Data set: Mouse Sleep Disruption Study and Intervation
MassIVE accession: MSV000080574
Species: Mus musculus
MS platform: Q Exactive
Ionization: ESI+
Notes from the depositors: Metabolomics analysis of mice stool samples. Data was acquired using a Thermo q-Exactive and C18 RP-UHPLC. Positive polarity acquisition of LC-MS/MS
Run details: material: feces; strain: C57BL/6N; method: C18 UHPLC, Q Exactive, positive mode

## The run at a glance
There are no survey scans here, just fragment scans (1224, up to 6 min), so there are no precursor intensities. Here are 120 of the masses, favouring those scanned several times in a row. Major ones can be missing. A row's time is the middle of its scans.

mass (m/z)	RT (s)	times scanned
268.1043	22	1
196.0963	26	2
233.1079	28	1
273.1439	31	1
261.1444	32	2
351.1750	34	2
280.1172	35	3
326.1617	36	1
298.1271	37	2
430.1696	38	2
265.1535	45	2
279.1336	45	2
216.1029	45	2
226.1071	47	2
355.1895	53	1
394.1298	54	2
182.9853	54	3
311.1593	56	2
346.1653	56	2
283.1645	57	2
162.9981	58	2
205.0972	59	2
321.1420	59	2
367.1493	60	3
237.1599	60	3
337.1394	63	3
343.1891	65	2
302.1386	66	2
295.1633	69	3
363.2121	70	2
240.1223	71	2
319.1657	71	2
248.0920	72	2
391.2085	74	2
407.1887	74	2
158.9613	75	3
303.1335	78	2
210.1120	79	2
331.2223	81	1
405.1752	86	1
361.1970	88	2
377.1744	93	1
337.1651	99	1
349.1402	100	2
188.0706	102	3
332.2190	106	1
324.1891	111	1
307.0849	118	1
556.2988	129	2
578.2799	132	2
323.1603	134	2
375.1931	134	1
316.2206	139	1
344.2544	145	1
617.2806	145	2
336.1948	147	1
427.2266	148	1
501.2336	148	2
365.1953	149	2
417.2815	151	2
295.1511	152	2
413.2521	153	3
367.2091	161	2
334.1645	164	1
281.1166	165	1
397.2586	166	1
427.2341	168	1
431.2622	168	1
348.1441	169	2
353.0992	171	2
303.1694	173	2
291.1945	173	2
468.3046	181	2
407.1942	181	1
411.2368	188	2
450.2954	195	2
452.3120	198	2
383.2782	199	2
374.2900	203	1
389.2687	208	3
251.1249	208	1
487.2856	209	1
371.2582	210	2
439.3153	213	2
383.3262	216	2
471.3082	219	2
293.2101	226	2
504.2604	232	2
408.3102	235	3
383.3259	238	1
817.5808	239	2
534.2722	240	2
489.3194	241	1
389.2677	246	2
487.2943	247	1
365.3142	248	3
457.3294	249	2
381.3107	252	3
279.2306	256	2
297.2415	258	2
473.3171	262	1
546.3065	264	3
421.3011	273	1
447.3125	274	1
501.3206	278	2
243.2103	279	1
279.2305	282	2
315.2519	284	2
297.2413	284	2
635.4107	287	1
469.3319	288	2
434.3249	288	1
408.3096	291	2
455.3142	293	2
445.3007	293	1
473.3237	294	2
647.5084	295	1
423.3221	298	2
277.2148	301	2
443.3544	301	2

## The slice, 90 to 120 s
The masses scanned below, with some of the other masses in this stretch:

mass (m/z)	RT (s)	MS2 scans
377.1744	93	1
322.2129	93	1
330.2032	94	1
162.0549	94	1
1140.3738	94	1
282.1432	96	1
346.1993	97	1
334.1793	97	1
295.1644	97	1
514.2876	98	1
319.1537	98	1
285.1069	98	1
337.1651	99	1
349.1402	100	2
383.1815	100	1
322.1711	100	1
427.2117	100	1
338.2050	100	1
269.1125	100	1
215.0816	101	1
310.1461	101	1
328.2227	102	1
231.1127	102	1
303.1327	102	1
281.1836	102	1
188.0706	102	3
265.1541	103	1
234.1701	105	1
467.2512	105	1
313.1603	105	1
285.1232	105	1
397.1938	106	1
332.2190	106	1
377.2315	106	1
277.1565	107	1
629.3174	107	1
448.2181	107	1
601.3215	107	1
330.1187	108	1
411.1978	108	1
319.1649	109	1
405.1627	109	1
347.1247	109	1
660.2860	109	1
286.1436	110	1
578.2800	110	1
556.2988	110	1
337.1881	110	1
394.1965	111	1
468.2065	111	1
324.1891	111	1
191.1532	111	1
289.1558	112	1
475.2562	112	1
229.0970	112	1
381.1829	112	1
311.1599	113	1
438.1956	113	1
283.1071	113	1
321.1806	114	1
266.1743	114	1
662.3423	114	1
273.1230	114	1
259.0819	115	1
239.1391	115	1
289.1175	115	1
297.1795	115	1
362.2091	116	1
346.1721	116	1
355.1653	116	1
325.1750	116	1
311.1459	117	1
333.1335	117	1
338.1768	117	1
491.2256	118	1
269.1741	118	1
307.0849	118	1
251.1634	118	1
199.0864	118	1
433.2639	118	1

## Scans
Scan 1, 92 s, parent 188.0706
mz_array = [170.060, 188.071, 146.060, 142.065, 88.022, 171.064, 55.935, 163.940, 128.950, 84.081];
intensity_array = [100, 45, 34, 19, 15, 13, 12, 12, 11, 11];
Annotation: Ion formula C11H10NO2+; adduct and structure open. Estimated probability 1.00.
Annotated peaks:
m/z 142.065 C10H8N+ loss of CH2O2
m/z 146.060 C9H8NO+ loss of C2H2O
m/z 170.060 C11H8NO+ loss of H2O
m/z 188.071 precursor

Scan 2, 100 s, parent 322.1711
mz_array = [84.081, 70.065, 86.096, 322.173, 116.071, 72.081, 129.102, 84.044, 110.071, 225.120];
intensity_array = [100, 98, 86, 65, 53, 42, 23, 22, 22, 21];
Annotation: Best ion formula, uncertain: C14H25N3NaO4+. Estimated probability 0.54.
Annotated peaks:
m/z 70.065 C4H8N+
m/z 72.081 C4H10N+
m/z 84.044 C4H6NO+
m/z 84.081 C5H10N+
m/z 86.096 C5H12N+
m/z 110.071 C5H8N3+
m/z 116.071 C5H10NO2+
m/z 129.102 C6H13N2O+
m/z 225.120 C9H18N2NaO3+ loss of C5H7NO
m/z 322.173 precursor

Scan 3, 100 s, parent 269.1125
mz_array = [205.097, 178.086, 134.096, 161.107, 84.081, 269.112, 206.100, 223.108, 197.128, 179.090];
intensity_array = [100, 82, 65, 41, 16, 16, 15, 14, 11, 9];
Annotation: Likely formula C12H16N2O5 ([M+H]+, ion C12H17N2O5+). Estimated probability 0.99.
Possible structures for C12H16N2O5 [M+H]+ (probability):
NC(CCCCn1c(C=O)ccc1C(=O)O)C(=O)O (in silico), p=0.18
none of these, p=0.82
Annotated peaks:
m/z 84.081 C5H10N+
m/z 134.096 C9H12N+
m/z 161.107 C10H13N2+
m/z 178.086 C10H12NO2+ loss of C2H5NO3
m/z 197.128 C10H17N2O2+ loss of C2O3
m/z 205.097 C11H13N2O2+ loss of CH2O2 + H2O
m/z 223.108 C11H15N2O3+ loss of CH2O2
m/z 269.112 precursor

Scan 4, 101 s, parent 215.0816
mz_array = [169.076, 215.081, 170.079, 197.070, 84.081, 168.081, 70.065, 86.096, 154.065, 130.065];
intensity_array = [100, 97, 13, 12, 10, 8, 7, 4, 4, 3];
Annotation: Ion formula C12H11N2O2+; adduct and structure open. Estimated probability 1.00.
Annotated peaks:
m/z 169.076 C11H9N2+ loss of CH2O2
m/z 197.070 C12H9N2O+ loss of H2O
m/z 215.081 precursor

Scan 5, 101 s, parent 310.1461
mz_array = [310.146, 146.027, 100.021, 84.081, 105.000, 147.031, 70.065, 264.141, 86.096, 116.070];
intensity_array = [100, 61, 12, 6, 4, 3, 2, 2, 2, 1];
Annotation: Best formula C16H23NO3S as [M+H]+; not identified further.
Annotated peaks:
m/z 84.081 C5H10N+
m/z 100.021 C4H6NS+
m/z 105.000 C3H5O2S+
m/z 146.027 C5H8NO2S+
m/z 310.146 precursor

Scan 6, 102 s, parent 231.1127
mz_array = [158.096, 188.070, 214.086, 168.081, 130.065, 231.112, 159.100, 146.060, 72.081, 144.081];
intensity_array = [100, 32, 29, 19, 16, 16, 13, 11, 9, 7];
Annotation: C13H14N2O2, seen as [M+H]+. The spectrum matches Tetrahydroharman-3-carboxylic acid, CC1NC(C(=O)O)Cc2c1[nH]c1ccccc21 (MSI level 2).
Annotated peaks:
m/z 130.065 C9H8N+ indolylmethyl (quinolinium)
m/z 144.081 C10H10N+ loss of C3H5NO2
m/z 146.060 C9H8NO+ loss of C4H7NO
m/z 158.096 C11H12N+ loss of C2H3NO2
m/z 168.081 C12H10N+ loss of CH5NO2
m/z 188.070 C11H10NO2+ loss of C2H5N
m/z 214.086 C13H12NO2+ loss of NH3
m/z 231.112 precursor

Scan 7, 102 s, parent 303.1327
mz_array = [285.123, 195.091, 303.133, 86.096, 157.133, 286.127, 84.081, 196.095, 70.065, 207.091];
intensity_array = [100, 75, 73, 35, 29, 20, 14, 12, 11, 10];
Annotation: Tentatively Aspergillspin B, OCC(O)C(O)CC(O)c1nccc2c1[nH]c1ccccc12 (C16H18N2O4, [M+H]+). Estimated probability 0.62.
Possible structures for C16H18N2O4 [M+H]+ (probability):
Aspergillspin B, OCC(O)C(O)CC(O)c1nccc2c1[nH]c1ccccc12, p=0.62
none of these, p=0.38
Annotated peaks:
m/z 70.065 C4H8N+
m/z 84.081 C5H10N+
m/z 86.096 C5H12N+
m/z 195.091 C13H11N2+
m/z 207.091 C14H11N2+
m/z 285.123 C16H17N2O3+ loss of H2O
m/z 303.133 precursor

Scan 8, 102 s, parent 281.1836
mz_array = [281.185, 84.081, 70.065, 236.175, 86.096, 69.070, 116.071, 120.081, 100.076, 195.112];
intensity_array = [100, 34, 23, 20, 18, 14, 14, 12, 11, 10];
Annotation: Best ion formula, uncertain: C15H25N2O3+. Estimated probability 0.76.
Annotated peaks:
m/z 69.070 C5H9+
m/z 70.065 C4H8N+
m/z 84.081 C5H10N+
m/z 86.096 C5H12N+
m/z 100.076 C5H10NO+
m/z 116.071 C5H10NO2+
m/z 120.081 C8H10N+
m/z 195.112 C10H15N2O2+ loss of C5H10O
m/z 281.185 precursor

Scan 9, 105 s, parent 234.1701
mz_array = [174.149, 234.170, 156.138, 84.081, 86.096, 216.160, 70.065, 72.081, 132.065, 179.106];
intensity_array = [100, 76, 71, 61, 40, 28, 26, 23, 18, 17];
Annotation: Ion formula C11H24NO4+; adduct and structure open. Estimated probability 0.99.
Annotated peaks:
m/z 70.065 C4H8N+
m/z 72.081 C4H10N+
m/z 84.081 C5H10N+
m/z 86.096 C5H12N+
m/z 132.065 C5H10NO3+
m/z 156.138 C9H18NO+ loss of C2H6O3
m/z 174.149 C9H20NO2+ loss of C2H4O2
m/z 216.160 C11H22NO3+ loss of H2O
m/z 234.170 precursor

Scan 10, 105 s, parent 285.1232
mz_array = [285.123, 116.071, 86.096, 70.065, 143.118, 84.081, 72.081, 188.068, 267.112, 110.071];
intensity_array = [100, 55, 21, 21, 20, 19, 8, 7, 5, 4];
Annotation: Appears at about the same time as scan 7, and together they fit one molecule, C16H18N2O4, as [M+H]+ there and [M+H-H2O]+ here. From this scan alone: Best ion formula, uncertain: C14H18N2NaO3+. Estimated probability 0.80.
Annotated peaks:
m/z 70.065 C4H8N+
m/z 72.081 C4H10N+
m/z 84.081 C5H10N+
m/z 86.096 C5H12N+
m/z 116.071 C5H10NO2+
m/z 143.118 C7H15N2O+
m/z 188.068 C9H11NNaO2+ loss of C5H7NO
m/z 267.112 C14H16N2NaO2+ loss of H2O
m/z 285.123 precursor

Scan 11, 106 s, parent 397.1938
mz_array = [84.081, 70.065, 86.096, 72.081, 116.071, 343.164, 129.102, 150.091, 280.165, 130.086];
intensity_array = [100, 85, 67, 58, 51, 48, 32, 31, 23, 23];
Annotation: Likely formula C19H28N2O7 ([M+H]+, ion C19H29N2O7+). This scan alone may not settle the call. Estimated probability 0.79.
Annotated peaks:
m/z 70.065 C4H8N+
m/z 72.081 C4H10N+
m/z 84.081 C5H10N+
m/z 86.096 C5H12N+
m/z 116.071 C5H10NO2+
m/z 129.102 C6H13N2O+
m/z 150.091 C9H12NO+
m/z 280.165 C16H24O4+•
m/z 343.164 C19H23N2O4+ loss of 3 H2O

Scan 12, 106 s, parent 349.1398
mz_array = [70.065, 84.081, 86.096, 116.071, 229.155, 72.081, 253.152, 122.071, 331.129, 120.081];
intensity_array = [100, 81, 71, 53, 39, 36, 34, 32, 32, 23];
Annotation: Likely formula C17H20N2O6 ([M+H]+, ion C17H21N2O6+). This scan alone may not settle the call. Estimated probability 0.76.
Annotated peaks:
m/z 70.065 C4H8N+
m/z 72.081 C4H10N+
m/z 84.081 C5H10N+
m/z 86.096 C5H12N+
m/z 116.071 C5H10NO2+
m/z 120.081 C8H10N+
m/z 331.129 C17H19N2O5+ loss of H2O

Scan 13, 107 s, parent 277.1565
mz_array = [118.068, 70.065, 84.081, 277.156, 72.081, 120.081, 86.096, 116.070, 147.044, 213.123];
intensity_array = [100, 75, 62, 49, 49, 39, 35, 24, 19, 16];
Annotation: Likely formula C12H24N2O3S ([M+H]+, ion C12H25N2O3S+). This scan alone may not settle the call. Estimated probability 0.86.
Possible structures for C12H24N2O3S [M+H]+ (probability):
CCC(C)C(NC(=O)C(CCSC)NC)C(=O)O (in silico), p=0.12
CNC(CCSC)C(=O)NC(CC(C)C)C(=O)O (in silico), p=0.03
none of these, p=0.85
Annotated peaks:
m/z 70.065 C4H8N+
m/z 72.081 C4H10N+
m/z 84.081 C5H10N+
m/z 86.096 C5H12N+
m/z 116.070 C5H10NO2+
m/z 118.068 C5H12NS+
m/z 120.081 C8H10N+
m/z 147.044 C9H7O2+
m/z 213.123 C10H17N2O3+
m/z 277.156 precursor

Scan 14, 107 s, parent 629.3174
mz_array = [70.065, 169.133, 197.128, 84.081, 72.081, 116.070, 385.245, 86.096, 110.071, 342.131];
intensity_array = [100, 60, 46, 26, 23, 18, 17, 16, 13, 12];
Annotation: Likely formula C27H44N6O11 ([M+H]+, ion C27H45N6O11+). Estimated probability 0.97.
Possible structures for C27H44N6O11 [M+H]+ (probability):
CC(NC(=O)C(NC(=O)C(NC(=O)C1CCCN1C(=O)C(CCC(=O)O)NC(=O)C(N)CC(=O)O)C(C)C)C(C)C)C(=O)O (in silico), p=0.13
none of these, p=0.87
Annotated peaks:
m/z 70.065 C4H8N+
m/z 72.081 C4H10N+
m/z 84.081 C5H10N+
m/z 86.096 C5H12N+
m/z 110.071 C5H8N3+
m/z 116.070 C5H10NO2+
m/z 169.133 C9H17N2O+
m/z 197.128 C10H17N2O2+

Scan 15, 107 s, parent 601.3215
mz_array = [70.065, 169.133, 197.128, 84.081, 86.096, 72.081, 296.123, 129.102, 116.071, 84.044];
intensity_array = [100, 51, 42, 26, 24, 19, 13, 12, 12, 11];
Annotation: Fragments with one fitting formula: 116.071 C5H10NO2+, 86.096 C5H12N+, 84.081 C5H10N+, 84.044 C4H6NO+, 72.081 C4H10N+, 70.065 C4H8N+. No confident formula. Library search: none.

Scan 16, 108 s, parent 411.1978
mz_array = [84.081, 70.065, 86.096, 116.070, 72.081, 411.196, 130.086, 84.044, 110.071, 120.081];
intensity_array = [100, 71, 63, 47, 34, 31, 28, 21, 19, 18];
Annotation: Fragments with one fitting formula: 120.081 C8H10N+, 116.070 C5H10NO2+, 86.096 C5H12N+, 84.081 C5H10N+, 84.044 C4H6NO+, 72.081 C4H10N+, 70.065 C4H8N+. No confident formula. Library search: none.

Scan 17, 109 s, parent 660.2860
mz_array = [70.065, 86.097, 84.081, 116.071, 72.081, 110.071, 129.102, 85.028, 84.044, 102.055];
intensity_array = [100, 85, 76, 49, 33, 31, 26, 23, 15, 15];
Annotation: Fragments with one fitting formula: 116.071 C5H10NO2+, 102.055 C4H8NO2+, 86.097 C5H12N+, 85.028 C4H5O2+, 84.081 C5H10N+, 84.044 C4H6NO+, 72.081 C4H10N+, 70.065 C4H8N+. No confident formula. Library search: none.

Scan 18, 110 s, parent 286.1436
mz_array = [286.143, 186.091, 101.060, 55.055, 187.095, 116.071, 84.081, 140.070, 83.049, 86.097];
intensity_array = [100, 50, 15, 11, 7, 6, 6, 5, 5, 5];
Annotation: Ion formula C17H20NO3+; adduct and structure open. Estimated probability 0.99.
Annotated peaks:
m/z 55.055 C4H7+
m/z 83.049 C5H7O+
m/z 84.081 C5H10N+
m/z 86.097 C5H12N+
m/z 101.060 C5H9O2+
m/z 116.071 C5H10NO2+
m/z 140.070 C7H10NO2+
m/z 186.091 C12H12NO+
m/z 286.143 precursor

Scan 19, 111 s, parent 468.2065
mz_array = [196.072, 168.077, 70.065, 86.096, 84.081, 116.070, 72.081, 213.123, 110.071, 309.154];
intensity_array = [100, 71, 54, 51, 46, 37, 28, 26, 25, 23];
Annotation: Likely formula C20H29N5O8 ([M+H]+, ion C20H30N5O8+). Estimated probability 0.73.
Annotated peaks:
m/z 70.065 C4H8N+
m/z 72.081 C4H10N+
m/z 84.081 C5H10N+
m/z 86.096 C5H12N+
m/z 110.071 C5H8N3+
m/z 116.070 C5H10NO2+
m/z 168.077 C7H10N3O2+
m/z 196.072 C8H10N3O3+
m/z 213.123 C10H17N2O3+

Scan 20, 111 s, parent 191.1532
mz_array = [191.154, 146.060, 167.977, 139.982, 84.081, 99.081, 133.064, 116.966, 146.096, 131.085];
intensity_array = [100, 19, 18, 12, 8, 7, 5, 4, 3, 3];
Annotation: Mass differences fit C2H7N to 146.096. Fragments with one fitting formula: 146.096 C10H12N+, 131.085 C10H11+, 84.081 C5H10N+. No confident formula. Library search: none.

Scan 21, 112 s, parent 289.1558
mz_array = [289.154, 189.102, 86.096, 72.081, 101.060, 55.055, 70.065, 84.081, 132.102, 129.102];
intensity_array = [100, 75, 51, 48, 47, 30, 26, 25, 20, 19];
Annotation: Fragments with one fitting formula: 86.096 C5H12N+, 84.081 C5H10N+, 72.081 C4H10N+, 70.065 C4H8N+, 55.055 C4H7+. Tentative formulas, best first: C16H21N2O3+, score 0.18. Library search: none.

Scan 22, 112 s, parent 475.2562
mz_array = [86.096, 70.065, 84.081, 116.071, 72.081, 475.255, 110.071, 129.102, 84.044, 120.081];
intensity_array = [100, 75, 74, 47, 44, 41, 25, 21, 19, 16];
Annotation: Fragments with one fitting formula: 120.081 C8H10N+, 116.071 C5H10NO2+, 86.096 C5H12N+, 84.081 C5H10N+, 84.044 C4H6NO+, 72.081 C4H10N+, 70.065 C4H8N+. No confident formula. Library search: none.

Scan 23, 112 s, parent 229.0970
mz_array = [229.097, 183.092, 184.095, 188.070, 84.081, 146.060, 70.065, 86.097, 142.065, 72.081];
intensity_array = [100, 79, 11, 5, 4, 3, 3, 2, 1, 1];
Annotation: Best ion formula, uncertain: C13H13N2O2+. Estimated probability 0.76.
Possible structures for C13H12N2O2 [M+H]+ (probability):
CC1=NC(C(=O)O)Cc2c1[nH]c1ccccc21, p=0.32
none of these, p=0.68
Annotated peaks:
m/z 183.092 C12H11N2+ loss of CH2O2
m/z 188.070 C11H10NO2+ loss of C2H3N
m/z 229.097 precursor

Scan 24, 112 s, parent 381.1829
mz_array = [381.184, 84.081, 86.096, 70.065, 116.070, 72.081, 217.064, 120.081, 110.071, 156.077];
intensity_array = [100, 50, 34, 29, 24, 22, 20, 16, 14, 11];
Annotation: Fragments with one fitting formula: 120.081 C8H10N+, 116.070 C5H10NO2+, 86.096 C5H12N+, 84.081 C5H10N+, 72.081 C4H10N+, 70.065 C4H8N+. No confident formula. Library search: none.

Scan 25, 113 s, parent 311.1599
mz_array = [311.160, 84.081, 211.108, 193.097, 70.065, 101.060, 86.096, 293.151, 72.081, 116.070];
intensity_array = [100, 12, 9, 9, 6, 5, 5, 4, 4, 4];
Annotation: Best ion formula, uncertain: C15H23N2O5+. Estimated probability 0.53.
Annotated peaks:
m/z 70.065 C4H8N+
m/z 72.081 C4H10N+
m/z 84.081 C5H10N+
m/z 86.096 C5H12N+
m/z 101.060 C5H9O2+
m/z 116.070 C5H10NO2+
m/z 193.097 C10H13N2O2+
m/z 211.108 C10H15N2O3+
m/z 293.151 C15H21N2O4+ loss of H2O
m/z 311.160 precursor

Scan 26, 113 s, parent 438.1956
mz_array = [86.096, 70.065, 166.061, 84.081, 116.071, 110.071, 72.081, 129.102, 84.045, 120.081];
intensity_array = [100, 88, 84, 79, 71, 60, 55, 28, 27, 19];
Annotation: Fragments with one fitting formula: 120.081 C8H10N+, 116.071 C5H10NO2+, 86.096 C5H12N+, 84.081 C5H10N+, 84.045 C4H6NO+, 72.081 C4H10N+, 70.065 C4H8N+. No confident formula. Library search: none.

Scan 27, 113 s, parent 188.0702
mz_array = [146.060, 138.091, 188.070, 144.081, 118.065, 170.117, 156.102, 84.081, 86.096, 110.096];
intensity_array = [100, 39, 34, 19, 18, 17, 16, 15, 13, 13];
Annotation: Ion formula C11H10NO2+; adduct and structure open. Estimated probability 0.99.
Annotated peaks:
m/z 118.065 C8H8N+ loss of C3H2O2
m/z 144.081 C10H10N+ loss of CO2
m/z 146.060 C9H8NO+ loss of C2H2O
m/z 188.070 precursor

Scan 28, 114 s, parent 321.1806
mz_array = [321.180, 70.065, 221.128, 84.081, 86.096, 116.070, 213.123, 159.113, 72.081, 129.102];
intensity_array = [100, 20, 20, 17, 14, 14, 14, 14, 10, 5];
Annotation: Fragments with one fitting formula: 116.070 C5H10NO2+, 86.096 C5H12N+, 84.081 C5H10N+, 72.081 C4H10N+, 70.065 C4H8N+. Tentative formulas, best first: C17H25N2O4+, score 0.41. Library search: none.

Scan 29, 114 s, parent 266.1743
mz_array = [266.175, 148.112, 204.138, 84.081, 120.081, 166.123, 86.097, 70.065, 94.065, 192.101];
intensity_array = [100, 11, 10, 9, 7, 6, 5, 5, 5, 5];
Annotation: Tentatively oxprenolol, C=CCOc1ccccc1OCC(O)CNC(C)C (C15H23NO3, [M+H]+). Estimated probability 0.67.
Possible structures for C15H23NO3 [M+H]+ (probability):
oxprenolol, C=CCOc1ccccc1OCC(O)CNC(C)C, p=0.67
none of these, p=0.33
Annotated peaks:
m/z 70.065 C4H8N+
m/z 84.081 C5H10N+
m/z 86.097 C5H12N+
m/z 94.065 C6H8N+
m/z 120.081 C8H10N+
m/z 148.112 C10H14N+
m/z 166.123 C10H16NO+
m/z 192.101 C11H14NO2+ loss of C4H10O
m/z 204.138 C13H18NO+ loss of C2H6O2
m/z 266.175 precursor

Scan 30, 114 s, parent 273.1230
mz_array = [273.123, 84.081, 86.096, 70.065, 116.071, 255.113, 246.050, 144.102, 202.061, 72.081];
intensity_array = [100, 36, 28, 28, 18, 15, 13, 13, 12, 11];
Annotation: Likely formula C15H16N2O3 ([M+H]+, ion C15H17N2O3+). Estimated probability 0.90.
Possible structures for C15H16N2O3 [M+H]+ (probability):
4-(9H-Pyrido[3,4-b]indol-1-yl)-1,2,4-butanetriol, OCC(O)CC(O)c1nccc2c1[nH]c1ccccc12, p=0.28
none of these, p=0.72
Annotated peaks:
m/z 70.065 C4H8N+
m/z 72.081 C4H10N+
m/z 84.081 C5H10N+
m/z 86.096 C5H12N+
m/z 116.071 C5H10NO2+
m/z 255.113 C15H15N2O2+ loss of H2O
m/z 273.123 precursor

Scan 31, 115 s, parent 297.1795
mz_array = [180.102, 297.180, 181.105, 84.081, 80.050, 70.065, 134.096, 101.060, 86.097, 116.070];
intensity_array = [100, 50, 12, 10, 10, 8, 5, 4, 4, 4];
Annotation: Best ion formula, uncertain: C15H25N2O4+. The call may need more than this one scan. Estimated probability 0.59.
Annotated peaks:
m/z 70.065 C4H8N+
m/z 80.050 C5H6N+
m/z 84.081 C5H10N+
m/z 101.060 C5H9O2+
m/z 134.096 C9H12N+
m/z 180.102 C10H14NO2+
m/z 297.180 precursor

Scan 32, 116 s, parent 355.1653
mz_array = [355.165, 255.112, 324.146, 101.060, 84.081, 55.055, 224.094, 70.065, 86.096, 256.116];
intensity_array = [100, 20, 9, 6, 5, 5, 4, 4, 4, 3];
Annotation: Fragments with one fitting formula: 86.096 C5H12N+, 84.081 C5H10N+, 70.065 C4H8N+, 55.055 C4H7+. Tentative formulas, best first: C20H23N2O4+, score 0.44. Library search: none.

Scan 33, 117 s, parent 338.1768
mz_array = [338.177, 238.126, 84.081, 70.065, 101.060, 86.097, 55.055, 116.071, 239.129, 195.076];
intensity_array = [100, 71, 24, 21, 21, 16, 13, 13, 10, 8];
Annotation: Fragments with one fitting formula: 116.071 C5H10NO2+, 86.097 C5H12N+, 84.081 C5H10N+, 70.065 C4H8N+, 55.055 C4H7+. No confident formula. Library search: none.

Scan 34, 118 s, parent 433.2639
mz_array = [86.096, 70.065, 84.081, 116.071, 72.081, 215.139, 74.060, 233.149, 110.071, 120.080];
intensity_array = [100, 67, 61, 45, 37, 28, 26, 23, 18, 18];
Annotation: Best ion formula, uncertain: C19H37N4O7+. Estimated probability 0.56.
Annotated peaks:
m/z 70.065 C4H8N+
m/z 72.081 C4H10N+
m/z 74.060 C3H8NO+
m/z 84.081 C5H10N+
m/z 86.096 C5H12N+
m/z 110.071 C5H8N3+
m/z 116.071 C5H10NO2+
m/z 120.080 C8H10N+
m/z 215.139 C10H19N2O3+
m/z 233.149 C10H21N2O4+

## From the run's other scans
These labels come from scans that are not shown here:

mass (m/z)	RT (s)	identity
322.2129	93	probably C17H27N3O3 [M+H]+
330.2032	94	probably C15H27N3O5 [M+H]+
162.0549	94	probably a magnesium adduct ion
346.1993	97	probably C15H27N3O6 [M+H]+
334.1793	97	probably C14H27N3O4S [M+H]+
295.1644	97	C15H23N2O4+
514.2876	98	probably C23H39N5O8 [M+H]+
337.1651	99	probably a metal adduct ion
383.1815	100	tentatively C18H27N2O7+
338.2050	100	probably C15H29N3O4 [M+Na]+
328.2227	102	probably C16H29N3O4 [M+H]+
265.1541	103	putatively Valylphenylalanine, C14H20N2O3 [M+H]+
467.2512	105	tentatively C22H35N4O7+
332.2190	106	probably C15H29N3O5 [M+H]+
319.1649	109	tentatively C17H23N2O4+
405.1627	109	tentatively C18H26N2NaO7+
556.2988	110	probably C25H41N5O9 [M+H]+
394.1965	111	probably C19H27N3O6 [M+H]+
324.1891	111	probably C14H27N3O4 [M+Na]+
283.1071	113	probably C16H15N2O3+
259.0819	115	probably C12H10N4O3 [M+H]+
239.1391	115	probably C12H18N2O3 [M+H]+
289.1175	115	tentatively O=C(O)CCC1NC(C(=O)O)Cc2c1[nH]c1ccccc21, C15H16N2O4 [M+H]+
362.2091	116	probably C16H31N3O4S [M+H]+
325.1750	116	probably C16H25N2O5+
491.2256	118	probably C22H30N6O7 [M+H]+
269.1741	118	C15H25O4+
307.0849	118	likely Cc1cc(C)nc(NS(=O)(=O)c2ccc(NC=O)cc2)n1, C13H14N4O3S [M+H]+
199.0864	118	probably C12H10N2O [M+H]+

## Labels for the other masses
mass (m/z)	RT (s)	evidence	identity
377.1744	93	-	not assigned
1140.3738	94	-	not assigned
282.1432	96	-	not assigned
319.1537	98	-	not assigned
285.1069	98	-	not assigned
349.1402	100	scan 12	probably C17H20N2O6 [M+H]+
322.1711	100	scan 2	tentatively C14H25N3NaO4+
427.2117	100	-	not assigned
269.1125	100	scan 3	probably C12H16N2O5 [M+H]+
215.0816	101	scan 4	C12H11N2O2+
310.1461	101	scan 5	probably C16H23NO3S [M+H]+
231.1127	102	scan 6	putatively Tetrahydroharman-3-carboxylic acid, C13H14N2O2 [M+H]+
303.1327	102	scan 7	tentatively Aspergillspin B, C16H18N2O4 [M+H]+
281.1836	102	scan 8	tentatively C15H25N2O3+
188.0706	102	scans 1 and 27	C11H10NO2+
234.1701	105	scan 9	C11H24NO4+
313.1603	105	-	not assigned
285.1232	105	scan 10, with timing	tentatively C14H18N2NaO3+, though it may just be [M+H-H2O]+ of the molecule that gives 303.1327 (tentatively Aspergillspin B)
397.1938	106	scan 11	probably C19H28N2O7 [M+H]+
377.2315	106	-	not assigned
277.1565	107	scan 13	probably C12H24N2O3S [M+H]+
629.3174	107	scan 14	probably C27H44N6O11 [M+H]+
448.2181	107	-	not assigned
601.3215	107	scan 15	not assigned
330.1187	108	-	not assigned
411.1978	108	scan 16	not assigned
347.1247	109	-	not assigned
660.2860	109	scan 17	not assigned
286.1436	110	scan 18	C17H20NO3+
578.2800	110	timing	probably [M+Na]+ of the molecule that gives 556.2988 (C25H41N5O9)
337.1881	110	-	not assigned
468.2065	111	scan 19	probably C20H29N5O8 [M+H]+
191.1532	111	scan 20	not assigned
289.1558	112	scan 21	not assigned
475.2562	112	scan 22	not assigned
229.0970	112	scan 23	tentatively C13H13N2O2+
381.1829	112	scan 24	not assigned
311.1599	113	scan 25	tentatively C15H23N2O5+
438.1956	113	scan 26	not assigned
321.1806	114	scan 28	not assigned
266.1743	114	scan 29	tentatively oxprenolol, C15H23NO3 [M+H]+
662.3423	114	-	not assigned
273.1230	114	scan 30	probably C15H16N2O3 [M+H]+
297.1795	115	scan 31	tentatively C15H25N2O4+
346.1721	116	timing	probably [M+2Na-H]+ of the molecule that gives 324.1891 (C14H27N3O4)
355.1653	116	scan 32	not assigned
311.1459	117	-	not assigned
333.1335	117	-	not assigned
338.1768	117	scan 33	not assigned
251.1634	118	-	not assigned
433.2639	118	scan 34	tentatively C19H37N4O7+

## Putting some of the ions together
- At 110 s, 2 masses probably come from one molecule, C25H41N5O9: 556.2988 [M+H]+ and 578.2800 [M+Na]+.
- At 111 s, 2 masses probably come from one molecule, C14H27N3O4: 324.1891 [M+Na]+ and 346.1721 [M+2Na-H]+.